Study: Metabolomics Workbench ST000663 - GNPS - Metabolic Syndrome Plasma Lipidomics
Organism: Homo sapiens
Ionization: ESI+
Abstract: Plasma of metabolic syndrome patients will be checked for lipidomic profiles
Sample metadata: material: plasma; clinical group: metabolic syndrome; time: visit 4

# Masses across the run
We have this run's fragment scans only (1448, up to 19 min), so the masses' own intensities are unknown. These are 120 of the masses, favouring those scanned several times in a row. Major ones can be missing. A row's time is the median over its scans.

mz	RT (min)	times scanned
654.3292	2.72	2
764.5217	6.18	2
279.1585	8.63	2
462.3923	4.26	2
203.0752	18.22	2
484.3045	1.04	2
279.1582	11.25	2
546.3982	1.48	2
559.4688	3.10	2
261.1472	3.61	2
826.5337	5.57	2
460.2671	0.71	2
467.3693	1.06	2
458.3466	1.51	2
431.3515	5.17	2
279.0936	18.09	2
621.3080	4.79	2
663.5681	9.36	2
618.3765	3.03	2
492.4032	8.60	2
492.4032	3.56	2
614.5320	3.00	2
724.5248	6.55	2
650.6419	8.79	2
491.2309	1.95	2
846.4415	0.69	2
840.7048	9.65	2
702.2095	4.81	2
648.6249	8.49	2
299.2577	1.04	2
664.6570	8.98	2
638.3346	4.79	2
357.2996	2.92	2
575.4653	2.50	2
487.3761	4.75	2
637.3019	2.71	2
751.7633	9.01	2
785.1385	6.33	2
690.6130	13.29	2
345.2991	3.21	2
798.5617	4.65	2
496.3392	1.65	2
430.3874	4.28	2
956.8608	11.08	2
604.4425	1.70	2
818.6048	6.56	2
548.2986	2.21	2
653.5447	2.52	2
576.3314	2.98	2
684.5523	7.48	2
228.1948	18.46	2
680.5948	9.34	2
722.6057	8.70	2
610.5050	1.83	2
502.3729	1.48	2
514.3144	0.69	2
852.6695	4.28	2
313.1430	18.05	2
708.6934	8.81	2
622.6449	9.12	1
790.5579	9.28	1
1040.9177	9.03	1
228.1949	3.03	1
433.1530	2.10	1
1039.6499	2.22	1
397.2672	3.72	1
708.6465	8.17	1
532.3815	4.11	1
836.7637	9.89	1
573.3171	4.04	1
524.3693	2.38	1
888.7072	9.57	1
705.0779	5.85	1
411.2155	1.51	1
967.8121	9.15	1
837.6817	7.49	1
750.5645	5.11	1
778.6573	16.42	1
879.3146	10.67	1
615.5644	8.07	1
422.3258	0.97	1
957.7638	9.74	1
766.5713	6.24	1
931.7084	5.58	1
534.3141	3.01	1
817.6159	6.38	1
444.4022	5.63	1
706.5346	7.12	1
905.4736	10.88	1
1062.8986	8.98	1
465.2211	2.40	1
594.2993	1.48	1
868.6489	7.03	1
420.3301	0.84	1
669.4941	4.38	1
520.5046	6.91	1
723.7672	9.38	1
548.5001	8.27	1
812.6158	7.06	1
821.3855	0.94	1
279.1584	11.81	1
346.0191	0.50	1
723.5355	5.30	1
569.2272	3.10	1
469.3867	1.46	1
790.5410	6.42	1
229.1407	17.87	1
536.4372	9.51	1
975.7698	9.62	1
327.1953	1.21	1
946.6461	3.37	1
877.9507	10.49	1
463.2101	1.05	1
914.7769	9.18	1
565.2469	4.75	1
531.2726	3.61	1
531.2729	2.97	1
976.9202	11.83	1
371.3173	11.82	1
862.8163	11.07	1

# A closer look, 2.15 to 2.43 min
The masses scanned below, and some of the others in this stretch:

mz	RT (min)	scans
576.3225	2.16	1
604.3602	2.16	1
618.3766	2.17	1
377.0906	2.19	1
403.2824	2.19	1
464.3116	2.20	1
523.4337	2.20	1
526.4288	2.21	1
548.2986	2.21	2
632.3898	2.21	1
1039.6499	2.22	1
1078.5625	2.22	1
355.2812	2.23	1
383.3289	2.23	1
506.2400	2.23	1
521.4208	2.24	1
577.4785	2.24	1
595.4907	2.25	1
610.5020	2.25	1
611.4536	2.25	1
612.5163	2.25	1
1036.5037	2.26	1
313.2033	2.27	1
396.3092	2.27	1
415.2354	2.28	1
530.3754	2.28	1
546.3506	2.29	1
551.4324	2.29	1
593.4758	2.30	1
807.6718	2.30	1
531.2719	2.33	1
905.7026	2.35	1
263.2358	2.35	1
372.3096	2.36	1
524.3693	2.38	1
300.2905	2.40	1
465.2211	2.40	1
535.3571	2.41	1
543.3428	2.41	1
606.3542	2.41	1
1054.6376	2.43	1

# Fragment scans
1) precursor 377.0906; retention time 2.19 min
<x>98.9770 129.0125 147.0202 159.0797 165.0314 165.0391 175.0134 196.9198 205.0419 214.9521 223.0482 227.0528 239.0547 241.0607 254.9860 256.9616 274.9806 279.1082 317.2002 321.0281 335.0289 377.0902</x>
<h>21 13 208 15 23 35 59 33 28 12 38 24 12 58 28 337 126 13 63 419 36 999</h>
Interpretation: Likely iron adduct ion: FeC17H23NO5+. (p = 0.82)

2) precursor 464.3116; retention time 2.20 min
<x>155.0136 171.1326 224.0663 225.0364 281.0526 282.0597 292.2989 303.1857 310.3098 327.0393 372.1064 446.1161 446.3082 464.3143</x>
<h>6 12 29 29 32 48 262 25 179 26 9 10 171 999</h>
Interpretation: Likely the lipid LPE O-18:2 (C23H46NO6P, [M+H]+). A better scan would help confirm this. (p = 0.80).
Assigned peaks:
- m/z 464.3143 precursor
- m/z 310.3098 C20H40NO+
- m/z 292.2989 C20H38N+

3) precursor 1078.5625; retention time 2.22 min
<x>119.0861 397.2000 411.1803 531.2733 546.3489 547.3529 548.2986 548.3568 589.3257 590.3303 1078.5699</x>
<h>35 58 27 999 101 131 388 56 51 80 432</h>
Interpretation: Tentative composition C66H80NO12+. Another ion of the same compound would help confirm this. Some main peaks are unassigned, so the spectrum may be mixed.

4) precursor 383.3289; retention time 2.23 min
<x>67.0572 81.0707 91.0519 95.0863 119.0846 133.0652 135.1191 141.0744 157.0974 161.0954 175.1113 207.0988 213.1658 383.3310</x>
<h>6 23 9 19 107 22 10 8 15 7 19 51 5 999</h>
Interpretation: Tentative composition C27H43O+. This spectrum alone may not be enough to confirm it.

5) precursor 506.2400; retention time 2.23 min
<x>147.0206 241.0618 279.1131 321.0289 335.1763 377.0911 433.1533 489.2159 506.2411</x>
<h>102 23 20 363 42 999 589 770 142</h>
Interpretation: C23H42NO7P2+; most likely C23H38O7P2 as [M+NH4]+. No structure assigned. (p = 0.81).
Chance of each structure for C23H38O7P2 [M+NH4]+:
- CC(C)(C)c1cc(C(C)(C)C)c(OP2OCC3(CO2)COP(=O)(O)OC3)c(C(C)(C)C)c1 (in silico) 0.18
- other 0.82
Assigned peaks:
- m/z 506.2411 precursor
- m/z 489.2159 C23H39O7P2+ loss of NH3
- m/z 433.1533 C19H31O7P2+ loss of C4H11N
- m/z 377.0911 C15H23O7P2+
- m/z 321.0289 C11H15O7P2+
- m/z 147.0206 C5H8O3P+

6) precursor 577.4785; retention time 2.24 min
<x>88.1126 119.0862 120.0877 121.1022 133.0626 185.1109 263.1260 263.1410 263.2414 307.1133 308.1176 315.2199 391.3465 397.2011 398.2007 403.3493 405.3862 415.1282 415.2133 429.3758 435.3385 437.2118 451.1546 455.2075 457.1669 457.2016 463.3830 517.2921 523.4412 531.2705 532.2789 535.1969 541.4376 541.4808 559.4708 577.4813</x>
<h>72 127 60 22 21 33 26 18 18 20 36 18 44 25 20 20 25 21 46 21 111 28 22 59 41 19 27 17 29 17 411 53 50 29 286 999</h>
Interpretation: Tentative composition C36H65O5+. A better scan would help confirm this.

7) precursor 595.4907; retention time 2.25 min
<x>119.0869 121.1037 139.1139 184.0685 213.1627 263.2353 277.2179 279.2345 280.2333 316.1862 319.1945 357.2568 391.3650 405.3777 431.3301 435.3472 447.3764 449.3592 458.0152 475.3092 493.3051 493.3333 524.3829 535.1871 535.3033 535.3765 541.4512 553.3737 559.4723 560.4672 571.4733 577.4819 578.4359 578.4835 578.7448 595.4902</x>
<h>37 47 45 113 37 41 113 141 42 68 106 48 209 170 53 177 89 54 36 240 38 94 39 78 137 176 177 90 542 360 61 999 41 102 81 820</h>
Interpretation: Tentative composition C36H67O6+.

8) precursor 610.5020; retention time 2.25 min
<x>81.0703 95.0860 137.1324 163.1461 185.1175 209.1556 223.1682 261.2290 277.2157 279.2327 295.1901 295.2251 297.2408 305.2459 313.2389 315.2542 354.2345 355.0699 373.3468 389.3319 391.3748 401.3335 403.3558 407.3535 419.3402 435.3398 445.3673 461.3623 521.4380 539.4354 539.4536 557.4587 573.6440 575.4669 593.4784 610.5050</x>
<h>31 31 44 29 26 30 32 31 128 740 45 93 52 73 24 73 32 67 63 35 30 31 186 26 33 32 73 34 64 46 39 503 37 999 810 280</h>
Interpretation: C36H68NO6+; most likely C36H64O6 as [M+NH4]+. No structure assigned. (p = 0.97).
Assigned peaks:
- m/z 610.5050 precursor
- m/z 593.4784 C36H65O6+ loss of NH3
- m/z 575.4669 C36H63O5+ loss of H2O + NH3
- m/z 557.4587 C36H61O4+ loss of 2 H2O + NH3
- m/z 521.4380 C36H57O2+
- m/z 403.3558 C27H47O2+
- m/z 373.3468 C26H45O+
- m/z 315.2542 C18H35O4+
- m/z 305.2459 C20H33O2+
- m/z 295.1901 C17H27O4+
- m/z 279.2327 C18H31O2+
- m/z 277.2157 C18H29O2+
- m/z 137.1324 C10H17+

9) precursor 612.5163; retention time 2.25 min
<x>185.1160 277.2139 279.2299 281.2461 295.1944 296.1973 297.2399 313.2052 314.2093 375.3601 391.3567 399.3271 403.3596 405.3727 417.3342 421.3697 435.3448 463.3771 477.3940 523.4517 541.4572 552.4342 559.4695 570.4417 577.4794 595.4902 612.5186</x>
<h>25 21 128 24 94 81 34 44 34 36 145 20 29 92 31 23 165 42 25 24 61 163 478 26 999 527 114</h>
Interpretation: Tentative composition C36H70NO6+. Another ion of the same compound would help confirm this.

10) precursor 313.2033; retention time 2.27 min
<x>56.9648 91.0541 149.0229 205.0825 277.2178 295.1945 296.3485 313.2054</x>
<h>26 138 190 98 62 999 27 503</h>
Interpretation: Neutral losses: H2O to 295.1945. By mass alone: 91.0541 C7H7+. Ranked ion formulas (unconfirmed): C16H30N2O2P+, score 0.49.

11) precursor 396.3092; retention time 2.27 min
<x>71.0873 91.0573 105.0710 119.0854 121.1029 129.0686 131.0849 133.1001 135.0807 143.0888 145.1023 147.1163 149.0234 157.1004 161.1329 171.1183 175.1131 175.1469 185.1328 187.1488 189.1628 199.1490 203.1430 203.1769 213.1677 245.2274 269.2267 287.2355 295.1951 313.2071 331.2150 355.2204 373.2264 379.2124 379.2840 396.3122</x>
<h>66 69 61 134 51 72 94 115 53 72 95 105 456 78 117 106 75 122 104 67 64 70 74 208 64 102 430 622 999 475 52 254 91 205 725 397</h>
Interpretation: Tentative composition C23H42NO4+. (p = 0.71).
Assigned peaks:
- m/z 396.3122 precursor
- m/z 379.2840 C23H39O4+ loss of NH3
- m/z 287.2355 C20H31O+
- m/z 269.2267 C20H29+
- m/z 245.2274 C18H29+
- m/z 203.1430 C14H19O+
- m/z 199.1490 C15H19+
- m/z 189.1628 C14H21+
- m/z 187.1488 C14H19+
- m/z 185.1328 C14H17+
- m/z 175.1131 C12H15O+
- m/z 161.1329 C12H17+
- m/z 157.1004 C12H13+
- m/z 149.0234 C8H5O3+
- m/z 147.1163 C11H15+
- m/z 145.1023 C11H13+
- m/z 135.0807 C9H11O+
- m/z 131.0849 C10H11+
- m/z 119.0854 C9H11+
- m/z 105.0710 C8H9+

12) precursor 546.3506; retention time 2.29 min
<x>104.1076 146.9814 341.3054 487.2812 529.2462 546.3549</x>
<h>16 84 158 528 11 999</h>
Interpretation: LPC 18:0, C26H54NO7P, [M+Na]+ (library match). Compound class: lysophosphatidylcholine.
Assigned peaks:
- m/z 546.3549 precursor
- m/z 487.2812 C23H45NaO7P+ loss of C3H9N
- m/z 341.3054 C21H41O3+
- m/z 146.9814 C2H5NaO4P+
- m/z 104.1076 C5H14NO+

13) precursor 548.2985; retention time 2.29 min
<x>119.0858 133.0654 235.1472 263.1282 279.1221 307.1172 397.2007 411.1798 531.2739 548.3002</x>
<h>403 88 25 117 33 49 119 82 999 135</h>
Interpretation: C33H42NO6+; most likely C33H38O6 as [M+NH4]+. No structure assigned. (p = 0.90).
Assigned peaks:
- m/z 548.3002 precursor
- m/z 531.2739 C33H39O6+ loss of NH3
- m/z 411.1798 C24H27O6+
- m/z 397.2007 C24H29O5+
- m/z 307.1172 C16H19O6+
- m/z 263.1282 C15H19O4+
- m/z 133.0654 C9H9O+
- m/z 119.0858 C9H11+

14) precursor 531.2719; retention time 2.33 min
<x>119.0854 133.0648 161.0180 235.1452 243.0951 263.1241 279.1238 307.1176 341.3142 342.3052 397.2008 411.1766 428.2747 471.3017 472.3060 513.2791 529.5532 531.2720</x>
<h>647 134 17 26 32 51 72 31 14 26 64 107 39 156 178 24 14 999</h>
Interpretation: Tentative composition C33H39O6+. Another ion of the same compound would help confirm this. (p = 0.85).
Assigned peaks:
- m/z 531.2720 precursor
- m/z 397.2008 C24H29O5+
- m/z 307.1176 C16H19O6+
- m/z 279.1238 C15H19O5+
- m/z 133.0648 C9H9O+
- m/z 119.0854 C9H11+

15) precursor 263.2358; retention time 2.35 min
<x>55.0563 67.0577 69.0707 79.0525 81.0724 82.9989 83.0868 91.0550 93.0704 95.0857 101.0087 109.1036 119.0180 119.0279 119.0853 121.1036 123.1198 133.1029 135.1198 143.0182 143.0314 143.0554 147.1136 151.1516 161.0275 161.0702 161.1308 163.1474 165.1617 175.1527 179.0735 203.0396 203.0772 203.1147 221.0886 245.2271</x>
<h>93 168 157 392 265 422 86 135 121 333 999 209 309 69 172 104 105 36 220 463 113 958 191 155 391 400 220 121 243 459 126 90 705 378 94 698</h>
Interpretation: Neutral losses: H2O to 245.2271. By mass alone: 119.0853 C9H11+, 95.0857 C7H11+, 93.0704 C7H9+, 91.0550 C7H7+, 69.0707 C5H9+.

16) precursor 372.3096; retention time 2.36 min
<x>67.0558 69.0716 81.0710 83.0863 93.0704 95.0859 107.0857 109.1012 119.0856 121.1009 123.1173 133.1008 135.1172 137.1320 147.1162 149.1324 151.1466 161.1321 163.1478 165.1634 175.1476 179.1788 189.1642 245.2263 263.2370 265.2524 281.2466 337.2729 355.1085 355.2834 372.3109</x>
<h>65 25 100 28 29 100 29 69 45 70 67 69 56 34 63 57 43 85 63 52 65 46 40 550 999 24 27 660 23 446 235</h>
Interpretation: [M+NH4]+ of MG 18:2, C21H38O4. (p = 0.96).
Assigned peaks:
- m/z 372.3109 precursor
- m/z 355.2834 C21H39O4+ loss of NH3
- m/z 337.2729 C21H37O3+ loss of H2O + NH3
- m/z 263.2370 C18H31O+
- m/z 245.2263 C18H29+
- m/z 179.1788 C13H23+
- m/z 175.1476 C13H19+
- m/z 165.1634 C12H21+
- m/z 163.1478 C12H19+
- m/z 161.1321 C12H17+
- m/z 149.1324 C11H17+
- m/z 147.1162 C11H15+
- m/z 135.1172 C10H15+
- m/z 133.1008 C10H13+
- m/z 123.1173 C9H15+
- m/z 121.1009 C9H13+
- m/z 119.0856 C9H11+
- m/z 109.1012 C8H13+
- m/z 95.0859 C7H11+
- m/z 81.0710 C6H9+

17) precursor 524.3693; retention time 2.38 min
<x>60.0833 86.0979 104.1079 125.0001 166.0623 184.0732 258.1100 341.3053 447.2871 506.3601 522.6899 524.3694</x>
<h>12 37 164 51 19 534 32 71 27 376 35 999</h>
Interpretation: [M+H]+ of LPC 18:0, C26H54NO7P (rule-based lipid annotation).
Assigned peaks:
- m/z 524.3694 precursor
- m/z 506.3601 C26H53NO6P+ loss of H2O
- m/z 447.2871 C23H44O6P+
- m/z 341.3053 C21H41O3+
- m/z 258.1100 C8H21NO6P+
- m/z 184.0732 C5H15NO4P+
- m/z 125.0001 C2H6O4P+
- m/z 104.1079 C5H14NO+

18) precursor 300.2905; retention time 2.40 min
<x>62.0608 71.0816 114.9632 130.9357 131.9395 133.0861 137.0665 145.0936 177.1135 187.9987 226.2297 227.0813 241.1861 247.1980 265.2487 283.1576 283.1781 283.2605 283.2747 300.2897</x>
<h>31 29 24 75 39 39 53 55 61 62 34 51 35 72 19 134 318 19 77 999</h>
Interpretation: Tentative composition C18H38NO2+. A better scan would help confirm this.

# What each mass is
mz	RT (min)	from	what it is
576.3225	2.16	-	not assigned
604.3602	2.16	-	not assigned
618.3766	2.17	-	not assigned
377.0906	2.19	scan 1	probably an iron adduct ion
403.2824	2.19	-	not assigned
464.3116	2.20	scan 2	likely LPE O-18:2, C23H46NO6P [M+H]+
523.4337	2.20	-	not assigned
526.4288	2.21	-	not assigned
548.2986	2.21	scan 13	probably C33H38O6 [M+NH4]+
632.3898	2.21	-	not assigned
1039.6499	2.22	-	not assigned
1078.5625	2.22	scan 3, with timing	probably [2M+NH4]+ of the molecule that gives 548.2986 (C33H38O6)
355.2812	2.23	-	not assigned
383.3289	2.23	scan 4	tentatively C27H43O+
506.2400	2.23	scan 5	probably C23H38O7P2 [M+NH4]+
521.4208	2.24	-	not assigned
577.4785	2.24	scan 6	tentatively C36H65O5+
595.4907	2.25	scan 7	tentatively C36H67O6+
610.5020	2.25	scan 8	probably C36H64O6 [M+NH4]+
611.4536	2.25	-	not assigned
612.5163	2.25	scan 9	tentatively C36H70NO6+
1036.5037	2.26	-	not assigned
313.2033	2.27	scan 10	not assigned
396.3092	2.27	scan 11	tentatively C23H42NO4+
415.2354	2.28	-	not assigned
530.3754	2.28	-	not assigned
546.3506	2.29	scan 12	putatively LPC 18:0, C26H54NO7P [M+Na]+
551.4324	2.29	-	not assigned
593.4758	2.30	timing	probably [M+H]+ of the molecule that gives 610.5020 (C36H64O6)
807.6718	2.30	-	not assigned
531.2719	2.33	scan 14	tentatively C33H39O6+
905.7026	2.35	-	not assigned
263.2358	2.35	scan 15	not assigned
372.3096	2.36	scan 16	MG 18:2, C21H38O4 [M+NH4]+
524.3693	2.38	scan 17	LPC 18:0, C26H54NO7P [M+H]+
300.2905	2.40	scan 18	tentatively C18H38NO2+
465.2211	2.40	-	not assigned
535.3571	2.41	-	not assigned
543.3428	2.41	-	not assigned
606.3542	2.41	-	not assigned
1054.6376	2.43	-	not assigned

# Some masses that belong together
- At 2.21 min, 2 masses probably come from one molecule, C33H38O6: 548.2986 [M+NH4]+ and 1078.5625 [2M+NH4]+.
- At 2.25 min, 2 masses probably come from one molecule, C36H64O6: 610.5020 [M+NH4]+ and 593.4758 [M+H]+.